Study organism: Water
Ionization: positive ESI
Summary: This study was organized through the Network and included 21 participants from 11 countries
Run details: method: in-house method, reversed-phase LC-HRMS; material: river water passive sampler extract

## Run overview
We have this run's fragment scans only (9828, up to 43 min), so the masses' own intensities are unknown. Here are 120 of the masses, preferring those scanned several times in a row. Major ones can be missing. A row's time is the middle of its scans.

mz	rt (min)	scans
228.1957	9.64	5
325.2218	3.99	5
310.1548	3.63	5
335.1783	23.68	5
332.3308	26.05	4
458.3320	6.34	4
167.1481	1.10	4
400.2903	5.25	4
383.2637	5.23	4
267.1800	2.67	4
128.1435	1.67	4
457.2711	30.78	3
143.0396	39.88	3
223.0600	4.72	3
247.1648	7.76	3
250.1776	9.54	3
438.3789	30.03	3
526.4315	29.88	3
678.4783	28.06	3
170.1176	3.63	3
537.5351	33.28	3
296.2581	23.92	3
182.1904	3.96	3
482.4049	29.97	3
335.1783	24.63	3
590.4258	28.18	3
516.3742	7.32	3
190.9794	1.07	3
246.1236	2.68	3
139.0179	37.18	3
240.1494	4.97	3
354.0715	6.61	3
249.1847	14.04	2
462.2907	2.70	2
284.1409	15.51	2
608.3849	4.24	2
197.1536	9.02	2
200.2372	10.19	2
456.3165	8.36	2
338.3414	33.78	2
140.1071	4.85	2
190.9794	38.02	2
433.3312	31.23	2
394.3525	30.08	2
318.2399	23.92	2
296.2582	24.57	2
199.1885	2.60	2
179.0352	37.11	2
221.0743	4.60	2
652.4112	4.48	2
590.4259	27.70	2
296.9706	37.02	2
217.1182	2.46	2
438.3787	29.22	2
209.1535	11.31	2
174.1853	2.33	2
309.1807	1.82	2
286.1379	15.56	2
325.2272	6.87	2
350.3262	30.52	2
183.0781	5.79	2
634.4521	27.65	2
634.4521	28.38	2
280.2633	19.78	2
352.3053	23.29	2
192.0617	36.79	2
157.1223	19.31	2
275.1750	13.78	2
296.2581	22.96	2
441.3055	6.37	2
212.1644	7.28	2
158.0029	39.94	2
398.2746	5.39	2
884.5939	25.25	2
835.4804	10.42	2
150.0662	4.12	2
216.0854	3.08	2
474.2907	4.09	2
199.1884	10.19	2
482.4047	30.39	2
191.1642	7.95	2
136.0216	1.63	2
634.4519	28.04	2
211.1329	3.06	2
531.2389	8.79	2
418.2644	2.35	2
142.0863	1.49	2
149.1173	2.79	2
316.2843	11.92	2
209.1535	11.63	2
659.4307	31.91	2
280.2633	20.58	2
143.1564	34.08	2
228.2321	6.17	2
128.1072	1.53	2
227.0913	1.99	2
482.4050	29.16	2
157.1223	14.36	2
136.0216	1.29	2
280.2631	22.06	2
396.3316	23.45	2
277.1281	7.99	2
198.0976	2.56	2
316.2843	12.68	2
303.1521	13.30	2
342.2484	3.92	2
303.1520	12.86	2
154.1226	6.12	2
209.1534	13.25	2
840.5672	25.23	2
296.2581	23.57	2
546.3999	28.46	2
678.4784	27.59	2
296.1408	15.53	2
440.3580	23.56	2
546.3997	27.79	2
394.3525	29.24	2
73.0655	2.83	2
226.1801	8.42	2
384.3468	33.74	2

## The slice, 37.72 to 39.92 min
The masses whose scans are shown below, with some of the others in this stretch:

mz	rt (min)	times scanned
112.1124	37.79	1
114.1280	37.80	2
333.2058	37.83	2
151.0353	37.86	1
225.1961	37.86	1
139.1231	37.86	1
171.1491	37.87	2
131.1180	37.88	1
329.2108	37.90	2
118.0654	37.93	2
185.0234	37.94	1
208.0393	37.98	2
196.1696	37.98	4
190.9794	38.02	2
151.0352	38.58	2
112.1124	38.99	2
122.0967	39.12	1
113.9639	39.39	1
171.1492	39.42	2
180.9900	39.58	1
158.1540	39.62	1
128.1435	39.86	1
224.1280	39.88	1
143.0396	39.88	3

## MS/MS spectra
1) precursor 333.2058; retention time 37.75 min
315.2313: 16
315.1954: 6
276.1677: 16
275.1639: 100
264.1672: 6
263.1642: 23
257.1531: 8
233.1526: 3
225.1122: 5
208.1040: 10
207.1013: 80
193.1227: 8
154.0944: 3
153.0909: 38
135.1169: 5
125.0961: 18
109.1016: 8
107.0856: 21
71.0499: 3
[M+H]+ of C20H28O4; a weak lead is Cannabichromanon, CCCCCc1cc(O)c2c(c1)OC(C)(C)C(CCC(C)=O)C2=O or something close to it. Likely class: Benzopyrans.
Fragment ions: 107.0856 = C8H11+; 109.1016 = C8H13+; 125.0961 = C8H13O+; 135.1169 = C10H15+; 153.0909 = C9H13O2+; 193.1227 = C12H17O2+; 207.1013 = C12H15O3+; 225.1122 = C12H17O4+; 257.1531 = C17H21O2+ (C3H8O2 lost); 263.1642 = C16H23O3+ (C4H6O lost); 275.1639 = C17H23O3+ (C3H6O lost); 315.1954 = C20H27O3+ (H2O lost)
Candidates for C20H28O4 [M+H]+, with the chance of each: Cannabichromanon, CCCCCc1cc(O)c2c(c1)OC(C)(C)C(CCC(C)=O)C2=O: 0.33; other: 0.67

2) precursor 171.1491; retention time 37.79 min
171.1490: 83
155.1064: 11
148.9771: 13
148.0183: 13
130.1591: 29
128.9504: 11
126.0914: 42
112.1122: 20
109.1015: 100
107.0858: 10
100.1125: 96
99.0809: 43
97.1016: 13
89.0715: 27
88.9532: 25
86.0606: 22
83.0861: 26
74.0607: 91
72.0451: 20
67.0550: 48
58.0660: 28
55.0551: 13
Likely formula C9H18N2O ([M+H]+, ion C9H19N2O+).
Fragment ions: 55.0551 = C4H7+; 58.0660 = C3H8N+; 67.0550 = C5H7+; 72.0451 = C3H6NO+ (C6H13N lost); 74.0607 = C3H8NO+ (C6H11N lost); 83.0861 = C6H11+ (C3H8N2O lost); 86.0606 = C4H8NO+ (C5H11N lost); 89.0715 = C3H9N2O+ (C6H10 lost); 97.1016 = C7H13+ (C2H6N2O lost); 99.0809 = C6H11O+ (C3H8N2 lost); 100.1125 = C6H14N+ (C3H5NO lost); 107.0858 = C8H11+; 109.1015 = C8H13+ (CH6N2O lost); 112.1122 = C7H14N+ (C2H5NO lost); 126.0914 = C7H12NO+ (C2H7N lost); 171.1490 = C9H19N2O+ precursor

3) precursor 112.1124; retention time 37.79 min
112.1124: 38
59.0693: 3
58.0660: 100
Tentative composition C7H14N+. The call may need more than this one scan.
Fragment ions: 58.0660 = C3H8N+ (C4H6 lost); 112.1124 = C7H14N+ precursor
Candidates for C7H14N [M]+, with the chance of each: 1,1-dimethyl-3,6-dihydro-2H-pyridin-1-ium, C[N+]1(C)CC=CCC1: 0.26; other: 0.74

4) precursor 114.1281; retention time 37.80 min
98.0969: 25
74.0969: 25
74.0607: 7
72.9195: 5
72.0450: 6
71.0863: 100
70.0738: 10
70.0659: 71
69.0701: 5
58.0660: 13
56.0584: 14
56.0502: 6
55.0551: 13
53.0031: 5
Tentative composition C7H16N+.
Fragment ions: 55.0551 = C4H7+ (C3H9N lost); 56.0502 = C3H6N+ (C4H10 lost); 58.0660 = C3H8N+ (C4H8 lost); 69.0701 = C5H9+ (C2H7N lost); 70.0659 = C4H8N+ (C3H8 lost); 71.0863 = C5H11+ (C2H5N lost); 74.0969 = C4H12N+ (C3H4 lost); 98.0969 = C6H12N+ (CH4 lost)

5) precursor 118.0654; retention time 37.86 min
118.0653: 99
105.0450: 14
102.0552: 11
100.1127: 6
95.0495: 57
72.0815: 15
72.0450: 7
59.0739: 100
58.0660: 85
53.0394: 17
No annotation.

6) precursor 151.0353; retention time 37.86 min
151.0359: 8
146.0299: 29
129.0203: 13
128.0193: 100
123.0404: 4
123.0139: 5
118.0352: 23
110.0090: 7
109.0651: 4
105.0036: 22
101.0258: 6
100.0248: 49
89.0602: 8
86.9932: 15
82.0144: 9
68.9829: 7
Reads as magnesium adduct ion (MgC5H7N2O2+).

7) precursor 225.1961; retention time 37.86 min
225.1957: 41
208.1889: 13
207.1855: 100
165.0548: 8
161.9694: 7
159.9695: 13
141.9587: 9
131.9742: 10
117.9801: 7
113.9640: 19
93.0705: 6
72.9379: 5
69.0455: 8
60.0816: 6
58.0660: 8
Likely formula C13H24N2O ([M+H]+, ion C13H25N2O+). This scan alone may not settle the call.
Fragment ions: 58.0660 = C3H8N+; 60.0816 = C3H10N+; 69.0455 = C3H5N2+; 93.0705 = C7H9+; 207.1855 = C13H23N2+ (H2O lost); 225.1957 = C13H25N2O+ precursor
Candidates for C13H24N2O [M+H]+, with the chance of each: 1-(1H-imidazol-2-yl)decan-1-ol, CCCCCCCCCC(O)c1ncc[nH]1: 0.22; 1-(1H-imidazol-2-yl)decan-2-ol, CCCCCCCCC(O)Cc1ncc[nH]1: 0.08; other: 0.70

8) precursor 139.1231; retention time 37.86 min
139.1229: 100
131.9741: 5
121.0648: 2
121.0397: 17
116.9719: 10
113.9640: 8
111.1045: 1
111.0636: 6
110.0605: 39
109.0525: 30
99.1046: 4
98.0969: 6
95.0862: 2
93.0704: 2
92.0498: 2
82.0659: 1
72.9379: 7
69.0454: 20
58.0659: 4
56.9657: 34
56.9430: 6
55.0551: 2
Tentative composition C8H15N2+. The call may need more than this one scan.

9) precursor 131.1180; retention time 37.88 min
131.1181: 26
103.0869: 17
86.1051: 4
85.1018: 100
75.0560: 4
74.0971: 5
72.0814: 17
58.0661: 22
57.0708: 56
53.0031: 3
Likely formula C6H14N2O ([M+H]+, ion C6H15N2O+).
Fragment ions: 57.0708 = C4H9+ (C2H6N2O lost); 58.0661 = C3H8N+ (C3H7NO lost); 72.0814 = C4H10N+ (C2H5NO lost); 74.0971 = C4H12N+ (C2H3NO lost); 75.0560 = C2H7N2O+ (C4H8 lost); 103.0869 = C4H11N2O+ (C2H4 lost); 131.1181 = C6H15N2O+ precursor
Candidates for C6H14N2O [M+H]+, with the chance of each: N-butyl-N-ethylnitrous amide, CCCCN(CC)N=O: 0.31; other: 0.69

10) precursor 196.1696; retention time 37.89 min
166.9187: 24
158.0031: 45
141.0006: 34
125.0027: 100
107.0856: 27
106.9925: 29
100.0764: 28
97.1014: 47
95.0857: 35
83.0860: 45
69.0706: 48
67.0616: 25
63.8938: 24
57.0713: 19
Tentative composition C12H22NO+. Some main peaks are unassigned, so the spectrum may be mixed.

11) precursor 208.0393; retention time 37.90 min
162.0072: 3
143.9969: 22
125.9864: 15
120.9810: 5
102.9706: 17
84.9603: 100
Reads as calcium adduct ion (CaC7H10N3O2+).

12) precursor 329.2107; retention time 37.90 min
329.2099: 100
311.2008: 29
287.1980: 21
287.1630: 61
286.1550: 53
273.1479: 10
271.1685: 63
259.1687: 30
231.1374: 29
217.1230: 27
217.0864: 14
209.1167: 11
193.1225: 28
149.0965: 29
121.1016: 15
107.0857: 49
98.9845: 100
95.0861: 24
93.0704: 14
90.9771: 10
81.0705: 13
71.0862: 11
Likely formula C21H28O3 ([M+H]+, ion C21H29O3+). Likely class: Benzopyrans.
Fragment ions: 71.0862 = C5H11+; 81.0705 = C6H9+; 93.0704 = C7H9+; 95.0861 = C7H11+; 107.0857 = C8H11+; 121.1016 = C9H13+; 149.0965 = C10H13O+; 193.1225 = C12H17O2+; 209.1167 = C12H17O3+; 217.0864 = C13H13O3+; 217.1230 = C14H17O2+; 231.1374 = C15H19O2+ (C6H10O lost); 259.1687 = C17H23O2+ (C4H6O lost); 271.1685 = C18H23O2+ (C3H6O lost); 273.1479 = C17H21O3+ (C4H8 lost); 311.2008 = C21H27O2+ (H2O lost); 329.2099 = C21H29O3+ precursor
Candidates for C21H28O3 [M+H]+, with the chance of each: CCCCCc1cc(O)c2c(c1)OC(C)(C)C1=C2C(=O)C(C)CC1: 0.08; CCCCCc1cc(O)c2c(c1)OC(C)(C)C1=C2CC(C)CC1=O: 0.08; other: 0.84

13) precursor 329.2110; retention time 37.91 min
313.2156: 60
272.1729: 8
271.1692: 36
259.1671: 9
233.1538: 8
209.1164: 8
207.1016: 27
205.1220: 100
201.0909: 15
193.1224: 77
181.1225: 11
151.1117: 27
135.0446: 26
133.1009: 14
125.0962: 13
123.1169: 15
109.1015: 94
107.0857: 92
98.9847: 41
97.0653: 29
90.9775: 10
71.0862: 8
Likely formula C21H28O3 ([M+H]+, ion C21H29O3+).
Fragment ions: 71.0862 = C5H11+; 97.0653 = C6H9O+; 107.0857 = C8H11+; 109.1015 = C8H13+; 123.1169 = C9H15+; 125.0962 = C8H13O+; 133.1009 = C10H13+; 135.0446 = C8H7O2+; 151.1117 = C10H15O+; 181.1225 = C11H17O2+; 193.1224 = C12H17O2+; 201.0909 = C13H13O2+; 205.1220 = C13H17O2+; 207.1016 = C12H15O3+; 209.1164 = C12H17O3+; 233.1538 = C15H21O2+ (C6H8O lost); 271.1692 = C18H23O2+ (C3H6O lost)

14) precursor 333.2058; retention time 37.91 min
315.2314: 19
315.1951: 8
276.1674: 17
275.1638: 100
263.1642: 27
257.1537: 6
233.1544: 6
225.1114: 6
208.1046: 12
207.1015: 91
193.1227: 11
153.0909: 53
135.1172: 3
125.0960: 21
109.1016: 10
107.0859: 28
[M+H]+ of C20H28O4; a weak lead is Cannabichromanon, CCCCCc1cc(O)c2c(c1)OC(C)(C)C(CCC(C)=O)C2=O or something close to it. Likely class: Benzopyrans.
Fragment ions: 107.0859 = C8H11+; 109.1016 = C8H13+; 125.0960 = C8H13O+; 153.0909 = C9H13O2+; 193.1227 = C12H17O2+; 207.1015 = C12H15O3+; 225.1114 = C12H17O4+; 233.1544 = C15H21O2+; 257.1537 = C17H21O2+ (C3H8O2 lost); 263.1642 = C16H23O3+ (C4H6O lost); 275.1638 = C17H23O3+ (C3H6O lost); 315.1951 = C20H27O3+ (H2O lost)
Candidates for C20H28O4 [M+H]+, with the chance of each: Cannabichromanon, CCCCCc1cc(O)c2c(c1)OC(C)(C)C(CCC(C)=O)C2=O: 0.33; other: 0.67

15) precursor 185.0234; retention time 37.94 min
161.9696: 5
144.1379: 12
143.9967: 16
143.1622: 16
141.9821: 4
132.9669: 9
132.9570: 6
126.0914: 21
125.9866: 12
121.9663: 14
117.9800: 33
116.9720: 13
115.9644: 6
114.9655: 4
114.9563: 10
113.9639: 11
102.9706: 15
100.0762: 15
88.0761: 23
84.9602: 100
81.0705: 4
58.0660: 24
Not annotated.

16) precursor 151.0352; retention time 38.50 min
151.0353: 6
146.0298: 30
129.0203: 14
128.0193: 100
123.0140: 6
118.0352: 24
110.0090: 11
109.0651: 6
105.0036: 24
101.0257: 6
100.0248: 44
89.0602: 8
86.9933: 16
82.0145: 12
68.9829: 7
Reads as magnesium adduct ion (MgC5H7N2O2+).

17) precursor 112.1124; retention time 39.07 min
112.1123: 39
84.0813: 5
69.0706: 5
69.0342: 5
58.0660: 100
Tentative composition C7H14N+. The call may need more than this one scan.
Fragment ions: 58.0660 = C3H8N+ (C4H6 lost); 69.0706 = C5H9+ (C2H5N lost); 84.0813 = C5H10N+ (C2H4 lost); 112.1123 = C7H14N+ precursor
Candidates for C7H14N [M]+, with the chance of each: 1,1-dimethyl-3,6-dihydro-2H-pyridin-1-ium, C[N+]1(C)CC=CCC1: 0.18; other: 0.82

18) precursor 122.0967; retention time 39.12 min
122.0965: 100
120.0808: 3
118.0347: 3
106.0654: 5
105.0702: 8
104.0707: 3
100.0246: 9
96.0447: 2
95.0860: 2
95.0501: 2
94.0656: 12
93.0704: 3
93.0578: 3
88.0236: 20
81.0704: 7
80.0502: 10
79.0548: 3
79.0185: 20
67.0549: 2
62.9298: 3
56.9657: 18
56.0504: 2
Tentative composition C8H12N+. The call may need more than this one scan.

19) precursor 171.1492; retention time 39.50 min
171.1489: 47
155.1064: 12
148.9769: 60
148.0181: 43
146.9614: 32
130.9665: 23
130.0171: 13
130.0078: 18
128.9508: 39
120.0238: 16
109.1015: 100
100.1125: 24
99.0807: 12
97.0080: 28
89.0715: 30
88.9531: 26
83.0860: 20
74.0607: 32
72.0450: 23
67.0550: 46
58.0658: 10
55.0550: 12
Likely formula C9H18N2O ([M+H]+, ion C9H19N2O+).

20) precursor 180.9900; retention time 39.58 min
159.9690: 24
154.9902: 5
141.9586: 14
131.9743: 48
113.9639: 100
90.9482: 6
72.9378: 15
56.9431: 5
Likely inorganic or metal-containing ion.

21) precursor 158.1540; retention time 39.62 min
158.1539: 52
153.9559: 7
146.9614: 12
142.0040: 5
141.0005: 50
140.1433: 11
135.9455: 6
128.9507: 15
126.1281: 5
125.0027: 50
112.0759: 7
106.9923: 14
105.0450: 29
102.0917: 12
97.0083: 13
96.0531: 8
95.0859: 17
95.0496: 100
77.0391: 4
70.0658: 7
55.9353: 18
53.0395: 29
Tentative composition C9H20NO+. Some main peaks are unassigned, so the spectrum may be mixed.

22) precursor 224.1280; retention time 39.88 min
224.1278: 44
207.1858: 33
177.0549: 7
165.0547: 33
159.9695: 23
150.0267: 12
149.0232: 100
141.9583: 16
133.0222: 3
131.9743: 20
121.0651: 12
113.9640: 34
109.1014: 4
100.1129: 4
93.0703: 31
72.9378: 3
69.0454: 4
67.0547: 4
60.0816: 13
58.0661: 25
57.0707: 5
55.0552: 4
Tentative composition C12H18NO3+. The call may need more than this one scan.

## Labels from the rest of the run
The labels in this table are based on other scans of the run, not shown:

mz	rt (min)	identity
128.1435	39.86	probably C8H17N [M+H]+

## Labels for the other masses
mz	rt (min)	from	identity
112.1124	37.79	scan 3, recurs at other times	tentatively C7H14N+ (perhaps background, or a peak's tail)
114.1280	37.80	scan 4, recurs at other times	tentatively C7H16N+ (perhaps background, or a peak's tail)
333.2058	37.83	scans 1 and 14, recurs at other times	tentatively Cannabichromanon or an isomer, C20H28O4 [M+H]+ (perhaps background, or a peak's tail)
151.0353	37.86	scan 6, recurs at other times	probably a magnesium adduct ion (perhaps background, or a peak's tail)
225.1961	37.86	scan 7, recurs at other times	probably C13H24N2O [M+H]+ (perhaps background, or a peak's tail)
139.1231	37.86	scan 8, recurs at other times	tentatively C8H15N2+ (perhaps background, or a peak's tail)
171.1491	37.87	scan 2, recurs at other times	probably C9H18N2O [M+H]+ (perhaps background, or a peak's tail)
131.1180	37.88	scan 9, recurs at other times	probably C6H14N2O [M+H]+ (perhaps background, or a peak's tail)
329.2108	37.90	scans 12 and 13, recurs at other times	probably C21H28O3 [M+H]+ (perhaps background, or a peak's tail)
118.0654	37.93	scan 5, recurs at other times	unknown (perhaps background, or a peak's tail)
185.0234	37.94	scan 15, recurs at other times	unknown (perhaps background, or a peak's tail)
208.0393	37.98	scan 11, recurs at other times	probably a calcium adduct ion (perhaps background, or a peak's tail)
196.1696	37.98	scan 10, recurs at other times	tentatively C12H22NO+ (the spectrum may be mixed) (perhaps background, or a peak's tail)
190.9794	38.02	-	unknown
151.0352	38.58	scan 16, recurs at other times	probably a magnesium adduct ion (perhaps background, or a peak's tail)
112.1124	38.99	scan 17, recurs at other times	tentatively C7H14N+ (perhaps background, or a peak's tail)
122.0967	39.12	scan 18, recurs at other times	tentatively C8H12N+ (perhaps background, or a peak's tail)
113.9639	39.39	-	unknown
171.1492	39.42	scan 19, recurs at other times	probably C9H18N2O [M+H]+ (perhaps background, or a peak's tail)
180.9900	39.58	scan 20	probably an inorganic or metal-containing ion
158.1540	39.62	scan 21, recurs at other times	tentatively C9H20NO+ (the spectrum may be mixed) (perhaps background, or a peak's tail)
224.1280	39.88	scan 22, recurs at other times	tentatively C12H18NO3+ (perhaps background, or a peak's tail)
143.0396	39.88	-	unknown